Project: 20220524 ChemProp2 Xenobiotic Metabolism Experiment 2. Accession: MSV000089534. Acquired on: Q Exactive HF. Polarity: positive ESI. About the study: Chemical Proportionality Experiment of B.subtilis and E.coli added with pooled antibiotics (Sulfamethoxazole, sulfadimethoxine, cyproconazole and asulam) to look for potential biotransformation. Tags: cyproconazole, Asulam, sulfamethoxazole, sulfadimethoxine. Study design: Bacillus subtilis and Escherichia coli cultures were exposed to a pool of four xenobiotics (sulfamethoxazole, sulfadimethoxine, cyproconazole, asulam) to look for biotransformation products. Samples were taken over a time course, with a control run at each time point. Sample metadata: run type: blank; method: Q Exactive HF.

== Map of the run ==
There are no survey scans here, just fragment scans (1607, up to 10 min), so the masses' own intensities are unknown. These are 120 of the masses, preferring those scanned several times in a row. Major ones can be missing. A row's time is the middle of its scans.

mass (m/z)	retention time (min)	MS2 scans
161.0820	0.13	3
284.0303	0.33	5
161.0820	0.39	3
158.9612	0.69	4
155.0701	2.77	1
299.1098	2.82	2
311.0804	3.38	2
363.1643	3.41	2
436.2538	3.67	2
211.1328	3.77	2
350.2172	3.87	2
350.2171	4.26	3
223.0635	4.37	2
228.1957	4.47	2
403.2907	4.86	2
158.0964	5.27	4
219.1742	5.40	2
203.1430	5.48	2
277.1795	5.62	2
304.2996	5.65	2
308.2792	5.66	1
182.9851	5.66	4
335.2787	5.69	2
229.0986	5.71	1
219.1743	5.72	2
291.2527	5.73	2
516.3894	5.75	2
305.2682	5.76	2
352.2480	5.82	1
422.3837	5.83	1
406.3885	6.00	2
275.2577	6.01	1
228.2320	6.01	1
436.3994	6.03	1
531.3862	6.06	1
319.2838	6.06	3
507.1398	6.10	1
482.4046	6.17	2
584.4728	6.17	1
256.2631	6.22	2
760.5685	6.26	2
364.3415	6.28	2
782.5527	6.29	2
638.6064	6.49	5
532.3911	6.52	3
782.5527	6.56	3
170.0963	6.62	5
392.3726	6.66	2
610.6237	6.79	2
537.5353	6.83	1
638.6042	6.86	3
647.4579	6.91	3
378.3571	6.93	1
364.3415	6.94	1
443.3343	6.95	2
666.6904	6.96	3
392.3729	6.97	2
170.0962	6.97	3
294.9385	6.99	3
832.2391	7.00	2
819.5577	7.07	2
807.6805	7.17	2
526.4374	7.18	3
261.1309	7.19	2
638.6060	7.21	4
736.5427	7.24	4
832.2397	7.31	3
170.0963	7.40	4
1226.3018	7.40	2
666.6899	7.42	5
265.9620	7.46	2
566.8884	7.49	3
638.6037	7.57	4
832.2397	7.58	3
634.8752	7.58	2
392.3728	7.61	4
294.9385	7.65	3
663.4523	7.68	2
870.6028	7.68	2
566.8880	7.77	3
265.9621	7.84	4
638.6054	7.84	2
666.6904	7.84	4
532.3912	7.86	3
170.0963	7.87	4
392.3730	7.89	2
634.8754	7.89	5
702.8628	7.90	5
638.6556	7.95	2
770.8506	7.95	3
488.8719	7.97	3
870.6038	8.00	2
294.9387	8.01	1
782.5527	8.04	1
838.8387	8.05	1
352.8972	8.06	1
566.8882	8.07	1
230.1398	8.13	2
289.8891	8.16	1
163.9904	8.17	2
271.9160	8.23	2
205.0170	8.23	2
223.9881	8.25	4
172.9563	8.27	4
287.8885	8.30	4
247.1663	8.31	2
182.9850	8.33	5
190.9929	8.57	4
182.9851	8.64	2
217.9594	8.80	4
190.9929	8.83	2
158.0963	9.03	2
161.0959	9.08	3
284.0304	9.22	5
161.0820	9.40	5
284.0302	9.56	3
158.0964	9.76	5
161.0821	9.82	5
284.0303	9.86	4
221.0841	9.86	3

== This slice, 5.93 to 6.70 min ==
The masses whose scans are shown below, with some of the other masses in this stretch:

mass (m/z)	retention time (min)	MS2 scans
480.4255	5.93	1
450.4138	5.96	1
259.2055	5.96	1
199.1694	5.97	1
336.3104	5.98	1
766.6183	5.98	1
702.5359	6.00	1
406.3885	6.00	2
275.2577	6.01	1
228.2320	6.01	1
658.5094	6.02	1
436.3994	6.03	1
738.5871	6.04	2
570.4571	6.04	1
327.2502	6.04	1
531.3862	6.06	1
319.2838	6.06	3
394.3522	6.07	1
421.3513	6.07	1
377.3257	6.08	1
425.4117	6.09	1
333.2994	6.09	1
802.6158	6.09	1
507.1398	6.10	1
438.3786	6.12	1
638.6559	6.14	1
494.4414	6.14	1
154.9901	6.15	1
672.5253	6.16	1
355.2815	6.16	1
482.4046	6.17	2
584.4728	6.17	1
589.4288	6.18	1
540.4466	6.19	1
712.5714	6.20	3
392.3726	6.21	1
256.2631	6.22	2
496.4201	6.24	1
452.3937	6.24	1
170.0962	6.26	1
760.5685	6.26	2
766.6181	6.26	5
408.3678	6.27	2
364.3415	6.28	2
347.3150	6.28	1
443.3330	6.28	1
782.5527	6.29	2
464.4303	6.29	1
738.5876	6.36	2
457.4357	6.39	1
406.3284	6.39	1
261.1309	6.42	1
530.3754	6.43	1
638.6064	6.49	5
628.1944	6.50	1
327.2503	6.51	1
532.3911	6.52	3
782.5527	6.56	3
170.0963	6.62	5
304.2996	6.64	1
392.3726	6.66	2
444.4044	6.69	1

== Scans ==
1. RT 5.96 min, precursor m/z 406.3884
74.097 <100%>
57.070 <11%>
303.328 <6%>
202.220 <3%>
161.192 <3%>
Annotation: By mass alone: 74.097 C4H12N+, 57.070 C4H9+. No confident formula. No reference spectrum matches.

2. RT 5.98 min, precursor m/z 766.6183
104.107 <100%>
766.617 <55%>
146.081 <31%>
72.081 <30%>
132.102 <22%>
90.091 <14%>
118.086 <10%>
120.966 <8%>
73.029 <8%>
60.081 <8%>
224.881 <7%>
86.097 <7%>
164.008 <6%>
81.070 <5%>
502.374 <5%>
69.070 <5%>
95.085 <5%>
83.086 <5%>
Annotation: Likely formula C45H83NO8 ([M+H]+, ion C45H84NO8+).
Peaks: 60.081: C3H10N+; 69.070: C5H9+; 72.081: C4H10N+; 73.029: C3H5O2+; 81.070: C6H9+; 83.086: C6H11+; 86.097: C5H12N+; 90.091: C4H12NO+; 95.085: C7H11+; 104.107: C5H14NO+; 118.086: C5H12NO2+; 132.102: C6H14NO2+; 146.081: C6H12NO3+; 502.374: C27H52NO7+; 766.617: C45H84NO8+ (precursor)

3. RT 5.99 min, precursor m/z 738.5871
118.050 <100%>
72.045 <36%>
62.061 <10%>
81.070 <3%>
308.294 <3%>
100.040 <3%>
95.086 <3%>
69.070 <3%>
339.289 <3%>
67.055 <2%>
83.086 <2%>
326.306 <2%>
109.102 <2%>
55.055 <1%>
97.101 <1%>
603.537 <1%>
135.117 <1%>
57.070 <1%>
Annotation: Formula candidates: C43H80NO8+, score 0.88. Top candidate: [M+H]+ of C43H79NO8. Under C43H80NO8+: peaks explained: 118.050 C4H8NO3+, 72.045 C3H6NO+, 62.061 C2H8NO+. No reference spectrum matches.

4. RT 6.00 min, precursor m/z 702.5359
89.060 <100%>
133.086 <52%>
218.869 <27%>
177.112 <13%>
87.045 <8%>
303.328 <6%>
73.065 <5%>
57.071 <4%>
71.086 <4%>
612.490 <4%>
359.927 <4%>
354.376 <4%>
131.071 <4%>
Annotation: Likely formula C35H72O12 ([M+NH4]+, ion C35H76NO12+). Class: Organooxygen compounds.
Peaks: 57.071: C4H9+; 71.086: C5H11+; 73.065: C4H9O+; 87.045: C4H7O2+; 89.060: C4H9O2+; 133.086: C6H13O3+; 177.112: C8H17O4+

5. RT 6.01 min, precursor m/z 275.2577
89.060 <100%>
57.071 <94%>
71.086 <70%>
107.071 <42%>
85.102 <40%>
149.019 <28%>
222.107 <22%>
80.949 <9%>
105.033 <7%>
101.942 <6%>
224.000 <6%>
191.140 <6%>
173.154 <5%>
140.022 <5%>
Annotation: [M+H]+ of C16H34O3; probably 2-(2-dodecoxyethoxy)ethanol, CCCCCCCCCCCCOCCOCCO or a near isomer. Class: Organooxygen compounds.
Peaks: 57.071: C4H9+; 71.086: C5H11+; 85.102: C6H13+ loss of C10H22O3; 107.071: C4H11O3+ loss of C12H24; 173.154: C10H21O2+ loss of C6H14O

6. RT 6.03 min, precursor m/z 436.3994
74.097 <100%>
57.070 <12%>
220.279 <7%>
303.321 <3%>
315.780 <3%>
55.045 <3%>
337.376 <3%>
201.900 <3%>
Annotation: By mass alone: 74.097 C4H12N+, 57.070 C4H9+. No confident formula. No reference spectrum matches.

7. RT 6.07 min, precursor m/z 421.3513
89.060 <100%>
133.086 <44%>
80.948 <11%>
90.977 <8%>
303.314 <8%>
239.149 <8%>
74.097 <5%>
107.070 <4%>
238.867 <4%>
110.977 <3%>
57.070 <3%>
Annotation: Likely formula C23H48O6 ([M+H]+, ion C23H49O6+). Class: Organooxygen compounds.
Peaks: 107.070: C4H11O3+; 239.149: C10H23O6+ loss of C13H26
Structure candidates for C23H48O6 [M+H]+, most likely first: 2-[2-[2-[2-(2-tridecoxyethoxy)ethoxy]ethoxy]ethoxy]ethanol, CCCCCCCCCCCCCOCCOCCOCCOCCOCCO (0.16); CCCCCCCCCCCC(C)OCCOCCOCCOCCOCCO (in silico) (0.08); something else (0.76)

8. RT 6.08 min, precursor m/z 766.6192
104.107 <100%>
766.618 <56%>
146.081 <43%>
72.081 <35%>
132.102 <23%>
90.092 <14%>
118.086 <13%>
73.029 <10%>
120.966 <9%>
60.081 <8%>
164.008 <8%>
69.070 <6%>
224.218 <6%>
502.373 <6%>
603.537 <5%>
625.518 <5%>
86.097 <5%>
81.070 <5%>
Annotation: Likely formula C45H83NO8 ([M+H]+, ion C45H84NO8+).
Peaks: 60.081: C3H10N+; 69.070: C5H9+; 72.081: C4H10N+; 73.029: C3H5O2+; 81.070: C6H9+; 86.097: C5H12N+; 90.092: C4H12NO+; 104.107: C5H14NO+; 118.086: C5H12NO2+; 132.102: C6H14NO2+; 146.081: C6H12NO3+; 502.373: C27H52NO7+; 603.537: C39H71O4+ loss of C6H13NO4; 766.618: C45H84NO8+ (precursor)

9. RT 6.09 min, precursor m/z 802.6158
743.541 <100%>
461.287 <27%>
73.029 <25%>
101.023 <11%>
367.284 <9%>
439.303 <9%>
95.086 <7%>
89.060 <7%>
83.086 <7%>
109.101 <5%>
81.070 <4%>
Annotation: Ion formula C46H85NNaO8+; adduct and structure open. Another ion of the same compound would help confirm this.

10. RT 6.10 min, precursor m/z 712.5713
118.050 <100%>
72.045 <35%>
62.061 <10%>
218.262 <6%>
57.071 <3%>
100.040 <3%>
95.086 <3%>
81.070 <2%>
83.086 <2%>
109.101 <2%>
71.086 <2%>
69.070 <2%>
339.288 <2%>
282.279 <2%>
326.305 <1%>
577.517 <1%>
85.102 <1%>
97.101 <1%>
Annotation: Formula candidates: C41H78NO8+, score 0.85. Top candidate: [M+H]+ of C41H77NO8. Under C41H78NO8+: fragment formulas: 118.050 C4H8NO3+, 72.045 C3H6NO+, 62.061 C2H8NO+. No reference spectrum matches.

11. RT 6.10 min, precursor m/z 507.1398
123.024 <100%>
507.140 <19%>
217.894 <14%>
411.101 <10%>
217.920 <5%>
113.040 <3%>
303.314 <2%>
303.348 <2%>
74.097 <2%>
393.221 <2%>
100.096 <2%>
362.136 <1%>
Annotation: [M+H]+ of C32H20F2O4, probably O=C(c1ccc(F)cc1)c1ccc(Oc2ccc(Oc3ccc(C(=O)c4ccc(F)cc4)cc3)cc2)cc1.
Peaks: 123.024: C7H4FO+ (piece *C(=O)c1ccc(F)cc1); 411.101: C29H15O3+ loss of C3H6F2O; 507.140: C32H21F2O4+ (precursor)
Structure candidates for C32H20F2O4 [M+H]+, most likely first: O=C(c1ccc(F)cc1)c1ccc(Oc2ccc(Oc3ccc(C(=O)c4ccc(F)cc4)cc3)cc2)cc1 (0.82); something else (0.18)

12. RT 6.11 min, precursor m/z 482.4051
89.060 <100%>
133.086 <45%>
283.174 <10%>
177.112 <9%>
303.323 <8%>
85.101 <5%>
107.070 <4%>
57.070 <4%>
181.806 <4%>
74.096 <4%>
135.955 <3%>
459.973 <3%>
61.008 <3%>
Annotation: Likely formula C25H52O7 ([M+NH4]+, ion C25H56NO7+). Class: Organooxygen compounds.
Peaks: 85.101: C6H13+; 107.070: C4H11O3+
Structure candidates for C25H52O7 [M+NH4]+, most likely first: CCCCCCCCCCCCCOCCOCCOCCOCCOCCOCCO (0.28); CCCCCCCCCCCC(C)OCCOCCOCCOCCOCCOCCO (in silico) (0.06); something else (0.66)

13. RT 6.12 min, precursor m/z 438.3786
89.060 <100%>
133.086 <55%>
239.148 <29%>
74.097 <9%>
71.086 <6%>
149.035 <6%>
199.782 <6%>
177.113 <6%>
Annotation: Comes out with scan 7, and the two masses fit one molecule, C23H48O6, as [M+H]+ there and [M+NH4]+ here. That would make the ion C23H52NO6+.
Peaks: 71.086: C5H11+
Structure candidates for C23H48O6 [M+NH4]+, most likely first: 2-[2-[2-[2-(2-tridecoxyethoxy)ethoxy]ethoxy]ethoxy]ethanol, CCCCCCCCCCCCCOCCOCCOCCOCCOCCO (0.19); CCCCCCCCCCCC(C)OCCOCCOCCOCCOCCO (in silico) (0.13); something else (0.68)

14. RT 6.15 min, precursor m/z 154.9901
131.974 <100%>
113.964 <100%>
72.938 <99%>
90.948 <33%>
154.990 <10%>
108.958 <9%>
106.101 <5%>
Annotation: Reads as inorganic or metal-containing ion.

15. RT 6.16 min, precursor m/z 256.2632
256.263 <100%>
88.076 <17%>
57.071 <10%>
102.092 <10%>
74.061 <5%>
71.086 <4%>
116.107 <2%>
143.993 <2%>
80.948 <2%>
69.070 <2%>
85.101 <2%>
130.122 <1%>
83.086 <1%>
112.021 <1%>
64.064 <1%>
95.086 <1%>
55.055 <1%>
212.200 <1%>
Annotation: [M+H]+ of C16H33NO; probably Palmitamide, CCCCCCCCCCCCCCCC(N)=O or a near isomer. Class: Fatty Acyls.
Peaks: 57.071: C4H9+ loss of C12H25NO; 69.070: C5H9+ loss of C11H25NO; 71.086: C5H11+ loss of C11H23NO; 74.061: C3H8NO+ loss of C13H26; 83.086: C6H11+ loss of C10H23NO; 85.101: C6H13+ loss of C10H21NO; 88.076: C4H10NO+ loss of C12H24; 95.086: C7H11+; 102.092: C5H12NO+ loss of C11H22; 116.107: C6H14NO+ loss of C10H20; 130.122: C7H16NO+ loss of C9H18; 256.263: C16H34NO+ (precursor)

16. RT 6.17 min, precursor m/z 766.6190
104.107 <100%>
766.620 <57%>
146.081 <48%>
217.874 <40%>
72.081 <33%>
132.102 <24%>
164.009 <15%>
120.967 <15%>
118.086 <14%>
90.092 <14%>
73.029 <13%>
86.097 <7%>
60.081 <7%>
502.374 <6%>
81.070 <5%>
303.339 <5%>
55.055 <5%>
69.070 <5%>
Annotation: Likely formula C45H83NO8 ([M+H]+, ion C45H84NO8+).
Peaks: 55.055: C4H7+; 60.081: C3H10N+; 69.070: C5H9+; 72.081: C4H10N+; 73.029: C3H5O2+; 81.070: C6H9+; 86.097: C5H12N+; 90.092: C4H12NO+; 104.107: C5H14NO+; 118.086: C5H12NO2+; 132.102: C6H14NO2+; 146.081: C6H12NO3+; 502.374: C27H52NO7+; 766.620: C45H84NO8+ (precursor)

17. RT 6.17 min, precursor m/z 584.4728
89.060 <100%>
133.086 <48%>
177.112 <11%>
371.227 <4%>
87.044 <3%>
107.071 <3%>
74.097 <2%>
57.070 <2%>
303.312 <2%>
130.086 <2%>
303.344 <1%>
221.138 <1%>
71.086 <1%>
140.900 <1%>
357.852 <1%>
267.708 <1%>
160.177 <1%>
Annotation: Tentatively CCCCCCCCCCCCCCOCCOCCOCCOCCOCCOCCOCCOCCO or a related isomer (C30H62O9, [M+NH4]+). Class: Organooxygen compounds.
Peaks: 89.060: C4H9O2+; 133.086: C6H13O3+; 177.112: C8H17O4+; 371.227: C16H35O9+

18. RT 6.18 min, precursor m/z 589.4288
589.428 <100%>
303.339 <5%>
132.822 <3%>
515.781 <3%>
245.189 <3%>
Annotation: Comes out with scan 17, and the two masses fit one molecule, C30H62O9, as [M+NH4]+ there and [M+Na]+ here. So this ion is probably C30H62NaO9+.

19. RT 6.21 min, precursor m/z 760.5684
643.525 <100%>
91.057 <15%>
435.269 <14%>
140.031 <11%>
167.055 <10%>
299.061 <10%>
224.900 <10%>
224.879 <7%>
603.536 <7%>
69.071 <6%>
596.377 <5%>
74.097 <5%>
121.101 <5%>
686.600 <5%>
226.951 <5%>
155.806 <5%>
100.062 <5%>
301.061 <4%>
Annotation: By mass alone: 121.101 C9H13+, 74.097 C4H12N+. No confident formula. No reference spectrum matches.

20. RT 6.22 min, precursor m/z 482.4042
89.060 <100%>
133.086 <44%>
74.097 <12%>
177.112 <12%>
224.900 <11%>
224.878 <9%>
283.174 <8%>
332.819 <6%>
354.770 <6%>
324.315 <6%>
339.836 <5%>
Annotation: Likely formula C25H52O7 ([M+NH4]+, ion C25H56NO7+). Class: Organooxygen compounds.
Structure candidates for C25H52O7 [M+NH4]+, most likely first: CCCCCCCCCCCCCOCCOCCOCCOCCOCCOCCO (0.28); CCCCCCCCCCCC(C)OCCOCCOCCOCCOCCOCCO (in silico) (0.06); something else (0.66)

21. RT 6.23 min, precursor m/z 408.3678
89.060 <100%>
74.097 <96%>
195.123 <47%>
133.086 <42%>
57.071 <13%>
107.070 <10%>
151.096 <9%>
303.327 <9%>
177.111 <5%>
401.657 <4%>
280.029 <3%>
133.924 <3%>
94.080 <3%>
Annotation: Ion formula C22H50NO5+; adduct and structure open.
Peaks: 57.071: C4H9+; 107.070: C4H11O3+; 151.096: C6H15O4+; 195.123: C8H19O5+

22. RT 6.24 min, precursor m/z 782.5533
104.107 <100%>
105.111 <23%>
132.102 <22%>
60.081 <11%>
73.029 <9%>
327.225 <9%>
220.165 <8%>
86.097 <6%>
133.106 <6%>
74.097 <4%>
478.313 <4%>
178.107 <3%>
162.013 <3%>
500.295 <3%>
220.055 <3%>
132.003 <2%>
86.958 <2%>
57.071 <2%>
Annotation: By mass alone: 132.102 C6H14NO2+, 104.107 C5H14NO+, 86.097 C5H12N+, 73.029 C3H5O2+, 60.081 C3H10N+. Possible markers: 104.107 (choline). No confident formula. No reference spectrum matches.

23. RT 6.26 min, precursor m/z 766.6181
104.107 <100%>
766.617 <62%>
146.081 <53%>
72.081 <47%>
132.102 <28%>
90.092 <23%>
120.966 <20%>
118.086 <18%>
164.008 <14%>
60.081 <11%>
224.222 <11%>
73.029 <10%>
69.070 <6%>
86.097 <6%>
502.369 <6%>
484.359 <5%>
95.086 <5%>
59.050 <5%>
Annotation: Likely formula C45H83NO8 ([M+H]+, ion C45H84NO8+).
Peaks: 59.050: C3H7O+; 60.081: C3H10N+; 69.070: C5H9+; 72.081: C4H10N+; 73.029: C3H5O2+; 86.097: C5H12N+; 90.092: C4H12NO+; 95.086: C7H11+; 104.107: C5H14NO+; 118.086: C5H12NO2+; 132.102: C6H14NO2+; 146.081: C6H12NO3+; 766.617: C45H84NO8+ (precursor)

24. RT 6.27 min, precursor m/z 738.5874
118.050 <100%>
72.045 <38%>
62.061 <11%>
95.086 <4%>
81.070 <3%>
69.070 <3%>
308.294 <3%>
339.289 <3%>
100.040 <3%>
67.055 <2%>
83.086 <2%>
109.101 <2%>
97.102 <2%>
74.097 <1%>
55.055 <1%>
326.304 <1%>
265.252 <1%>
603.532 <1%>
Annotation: Formula candidates: C43H80NO8+, score 0.89. Top candidate: [M+H]+ of C43H79NO8. Under C43H80NO8+: assigned product ions: 118.050 C4H8NO3+, 72.045 C3H6NO+, 62.061 C2H8NO+. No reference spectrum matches.

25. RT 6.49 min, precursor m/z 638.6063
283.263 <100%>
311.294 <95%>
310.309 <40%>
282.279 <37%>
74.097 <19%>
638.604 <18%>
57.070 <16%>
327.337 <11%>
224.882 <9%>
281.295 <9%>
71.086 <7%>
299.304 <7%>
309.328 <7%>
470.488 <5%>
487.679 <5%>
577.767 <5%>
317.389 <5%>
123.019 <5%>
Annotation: Tentative composition C40H80NO4+. A better scan would help confirm this.
Peaks: 57.070: C4H9+; 71.086: C5H11+; 282.279: C18H36NO+; 283.263: C18H35O2+; 311.294: C20H39O2+; 638.604: C40H80NO4+ (precursor)

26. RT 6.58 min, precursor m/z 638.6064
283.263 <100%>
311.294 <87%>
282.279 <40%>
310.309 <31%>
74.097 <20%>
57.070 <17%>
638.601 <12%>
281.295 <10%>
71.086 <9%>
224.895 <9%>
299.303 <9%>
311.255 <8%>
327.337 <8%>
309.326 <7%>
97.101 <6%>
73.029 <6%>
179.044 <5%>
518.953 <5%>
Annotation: Tentative composition C40H80NO4+. A better scan would help confirm this.
Peaks: 57.070: C4H9+; 71.086: C5H11+; 73.029: C3H5O2+; 97.101: C7H13+; 282.279: C18H36NO+; 283.263: C18H35O2+; 311.294: C20H39O2+

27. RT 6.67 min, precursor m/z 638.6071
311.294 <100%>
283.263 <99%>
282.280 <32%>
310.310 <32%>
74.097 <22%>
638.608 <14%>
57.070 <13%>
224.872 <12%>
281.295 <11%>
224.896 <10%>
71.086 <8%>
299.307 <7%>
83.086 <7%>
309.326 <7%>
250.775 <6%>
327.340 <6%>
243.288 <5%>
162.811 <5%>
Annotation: Tentative composition C40H80NO4+. A better scan would help confirm this.
Peaks: 57.070: C4H9+; 71.086: C5H11+; 83.086: C6H11+; 282.280: C18H36NO+; 283.263: C18H35O2+; 310.310: C20H40NO+; 311.294: C20H39O2+; 638.608: C40H80NO4+ (precursor)

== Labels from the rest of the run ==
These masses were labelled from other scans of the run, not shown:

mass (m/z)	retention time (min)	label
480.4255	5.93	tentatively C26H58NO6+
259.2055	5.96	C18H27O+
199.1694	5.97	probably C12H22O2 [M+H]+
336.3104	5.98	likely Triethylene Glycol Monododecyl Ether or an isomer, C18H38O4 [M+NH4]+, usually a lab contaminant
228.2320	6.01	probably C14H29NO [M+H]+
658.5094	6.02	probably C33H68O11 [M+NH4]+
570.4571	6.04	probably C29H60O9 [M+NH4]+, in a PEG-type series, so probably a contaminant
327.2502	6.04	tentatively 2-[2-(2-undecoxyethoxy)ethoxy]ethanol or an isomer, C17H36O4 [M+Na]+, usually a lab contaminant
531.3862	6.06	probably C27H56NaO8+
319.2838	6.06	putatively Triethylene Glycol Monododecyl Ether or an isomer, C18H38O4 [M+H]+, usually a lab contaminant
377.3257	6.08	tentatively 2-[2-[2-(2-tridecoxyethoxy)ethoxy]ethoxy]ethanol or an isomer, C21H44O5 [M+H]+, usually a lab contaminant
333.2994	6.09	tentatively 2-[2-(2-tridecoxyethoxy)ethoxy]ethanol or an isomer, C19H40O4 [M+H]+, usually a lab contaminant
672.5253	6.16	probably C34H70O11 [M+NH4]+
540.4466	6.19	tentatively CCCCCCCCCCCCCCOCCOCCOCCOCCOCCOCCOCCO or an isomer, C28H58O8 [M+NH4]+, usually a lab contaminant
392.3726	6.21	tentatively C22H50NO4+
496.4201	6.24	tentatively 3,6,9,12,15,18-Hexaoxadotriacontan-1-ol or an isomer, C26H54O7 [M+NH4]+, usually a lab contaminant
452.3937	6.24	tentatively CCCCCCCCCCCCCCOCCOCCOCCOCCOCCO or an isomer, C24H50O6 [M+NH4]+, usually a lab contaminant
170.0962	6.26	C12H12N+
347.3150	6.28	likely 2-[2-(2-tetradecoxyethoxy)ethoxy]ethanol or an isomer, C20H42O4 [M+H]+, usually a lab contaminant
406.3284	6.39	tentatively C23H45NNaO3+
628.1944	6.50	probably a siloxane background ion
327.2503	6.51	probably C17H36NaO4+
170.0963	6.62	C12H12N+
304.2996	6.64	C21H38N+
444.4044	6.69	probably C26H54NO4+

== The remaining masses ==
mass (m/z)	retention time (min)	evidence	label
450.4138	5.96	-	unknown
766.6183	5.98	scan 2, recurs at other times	probably C45H83NO8 [M+H]+ (perhaps background, or a peak's tail)
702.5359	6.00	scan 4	probably C35H72O12 [M+NH4]+
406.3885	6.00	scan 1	unknown
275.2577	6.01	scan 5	likely 2-(2-dodecoxyethoxy)ethanol or an isomer, C16H34O3 [M+H]+, usually a lab contaminant
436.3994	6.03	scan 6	unknown
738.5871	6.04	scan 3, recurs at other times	unknown (perhaps background, or a peak's tail)
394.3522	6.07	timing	probably [M+NH4]+ of the molecule that gives 377.3257 (C21H44O5), usually a lab contaminant
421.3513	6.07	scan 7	probably C23H48O6 [M+H]+
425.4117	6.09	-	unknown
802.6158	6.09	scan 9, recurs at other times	probably C46H85NNaO8+ (perhaps background, or a peak's tail)
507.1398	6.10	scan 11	likely O=C(c1ccc(F)cc1)c1ccc(Oc2ccc(Oc3ccc(C(=O)c4ccc(F)cc4)cc3)cc2)cc1, C32H20F2O4 [M+H]+, usually a lab contaminant
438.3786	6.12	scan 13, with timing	probably [M+NH4]+ of the molecule that gives 421.3513 (C23H48O6)
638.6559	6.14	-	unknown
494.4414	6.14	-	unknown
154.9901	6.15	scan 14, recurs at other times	probably an inorganic or metal-containing ion (perhaps background, or a peak's tail)
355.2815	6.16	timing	probably [M+Na]+ of the molecule that gives 333.2994 (tentatively 2-[2-(2-tridecoxyethoxy)ethoxy]ethanol or an isomer), usually a lab contaminant
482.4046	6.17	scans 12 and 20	probably C25H52O7 [M+NH4]+, in a PEG-type series, so probably a contaminant
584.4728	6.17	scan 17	tentatively CCCCCCCCCCCCCCOCCOCCOCCOCCOCCOCCOCCOCCO or an isomer, C30H62O9 [M+NH4]+, usually a lab contaminant
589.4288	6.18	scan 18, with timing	probably [M+Na]+ of the molecule that gives 584.4728 (tentatively CCCCCCCCCCCCCCOCCOCCOCCOCCOCCOCCOCCOCCO or an isomer), usually a lab contaminant
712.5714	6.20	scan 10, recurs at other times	unknown (perhaps background, or a peak's tail)
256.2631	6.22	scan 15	likely Palmitamide or an isomer, C16H33NO [M+H]+, usually a lab contaminant
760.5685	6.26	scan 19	unknown
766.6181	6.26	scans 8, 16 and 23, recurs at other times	probably C45H83NO8 [M+H]+ (perhaps background, or a peak's tail)
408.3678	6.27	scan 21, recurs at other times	C22H50NO5+ (perhaps background, or a peak's tail)
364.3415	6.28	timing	probably [M+NH4]+ of the molecule that gives 347.3150 (likely 2-[2-(2-tetradecoxyethoxy)ethoxy]ethanol or an isomer), usually a lab contaminant
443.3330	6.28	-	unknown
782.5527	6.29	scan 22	unknown
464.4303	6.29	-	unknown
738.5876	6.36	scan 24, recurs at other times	unknown (perhaps background, or a peak's tail)
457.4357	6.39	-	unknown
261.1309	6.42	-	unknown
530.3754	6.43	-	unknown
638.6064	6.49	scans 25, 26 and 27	tentatively C40H80NO4+
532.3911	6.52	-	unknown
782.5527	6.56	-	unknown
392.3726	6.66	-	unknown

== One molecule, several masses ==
- At 6.07 min, 2 masses probably come from one molecule, C23H48O6: 421.3513 [M+H]+ and 438.3786 [M+NH4]+.
- At 6.08 min, 2 masses probably come from one molecule, tentatively 2-[2-[2-(2-tridecoxyethoxy)ethoxy]ethoxy]ethanol or an isomer (C21H44O5), usually a lab contaminant: 377.3257 [M+H]+ and 394.3522 [M+NH4]+.
- At 6.09 min, 2 masses probably come from one molecule, tentatively 2-[2-(2-tridecoxyethoxy)ethoxy]ethanol or an isomer (C19H40O4), usually a lab contaminant: 333.2994 [M+H]+ and 355.2815 [M+Na]+.
- At 6.17 min, 2 masses probably come from one molecule, tentatively CCCCCCCCCCCCCCOCCOCCOCCOCCOCCOCCOCCOCCO or an isomer (C30H62O9), usually a lab contaminant: 584.4728 [M+NH4]+ and 589.4288 [M+Na]+.
- At 6.28 min, 2 masses probably come from one molecule, likely 2-[2-(2-tetradecoxyethoxy)ethoxy]ethanol or an isomer (C20H42O4), usually a lab contaminant: 347.3150 [M+H]+ and 364.3415 [M+NH4]+.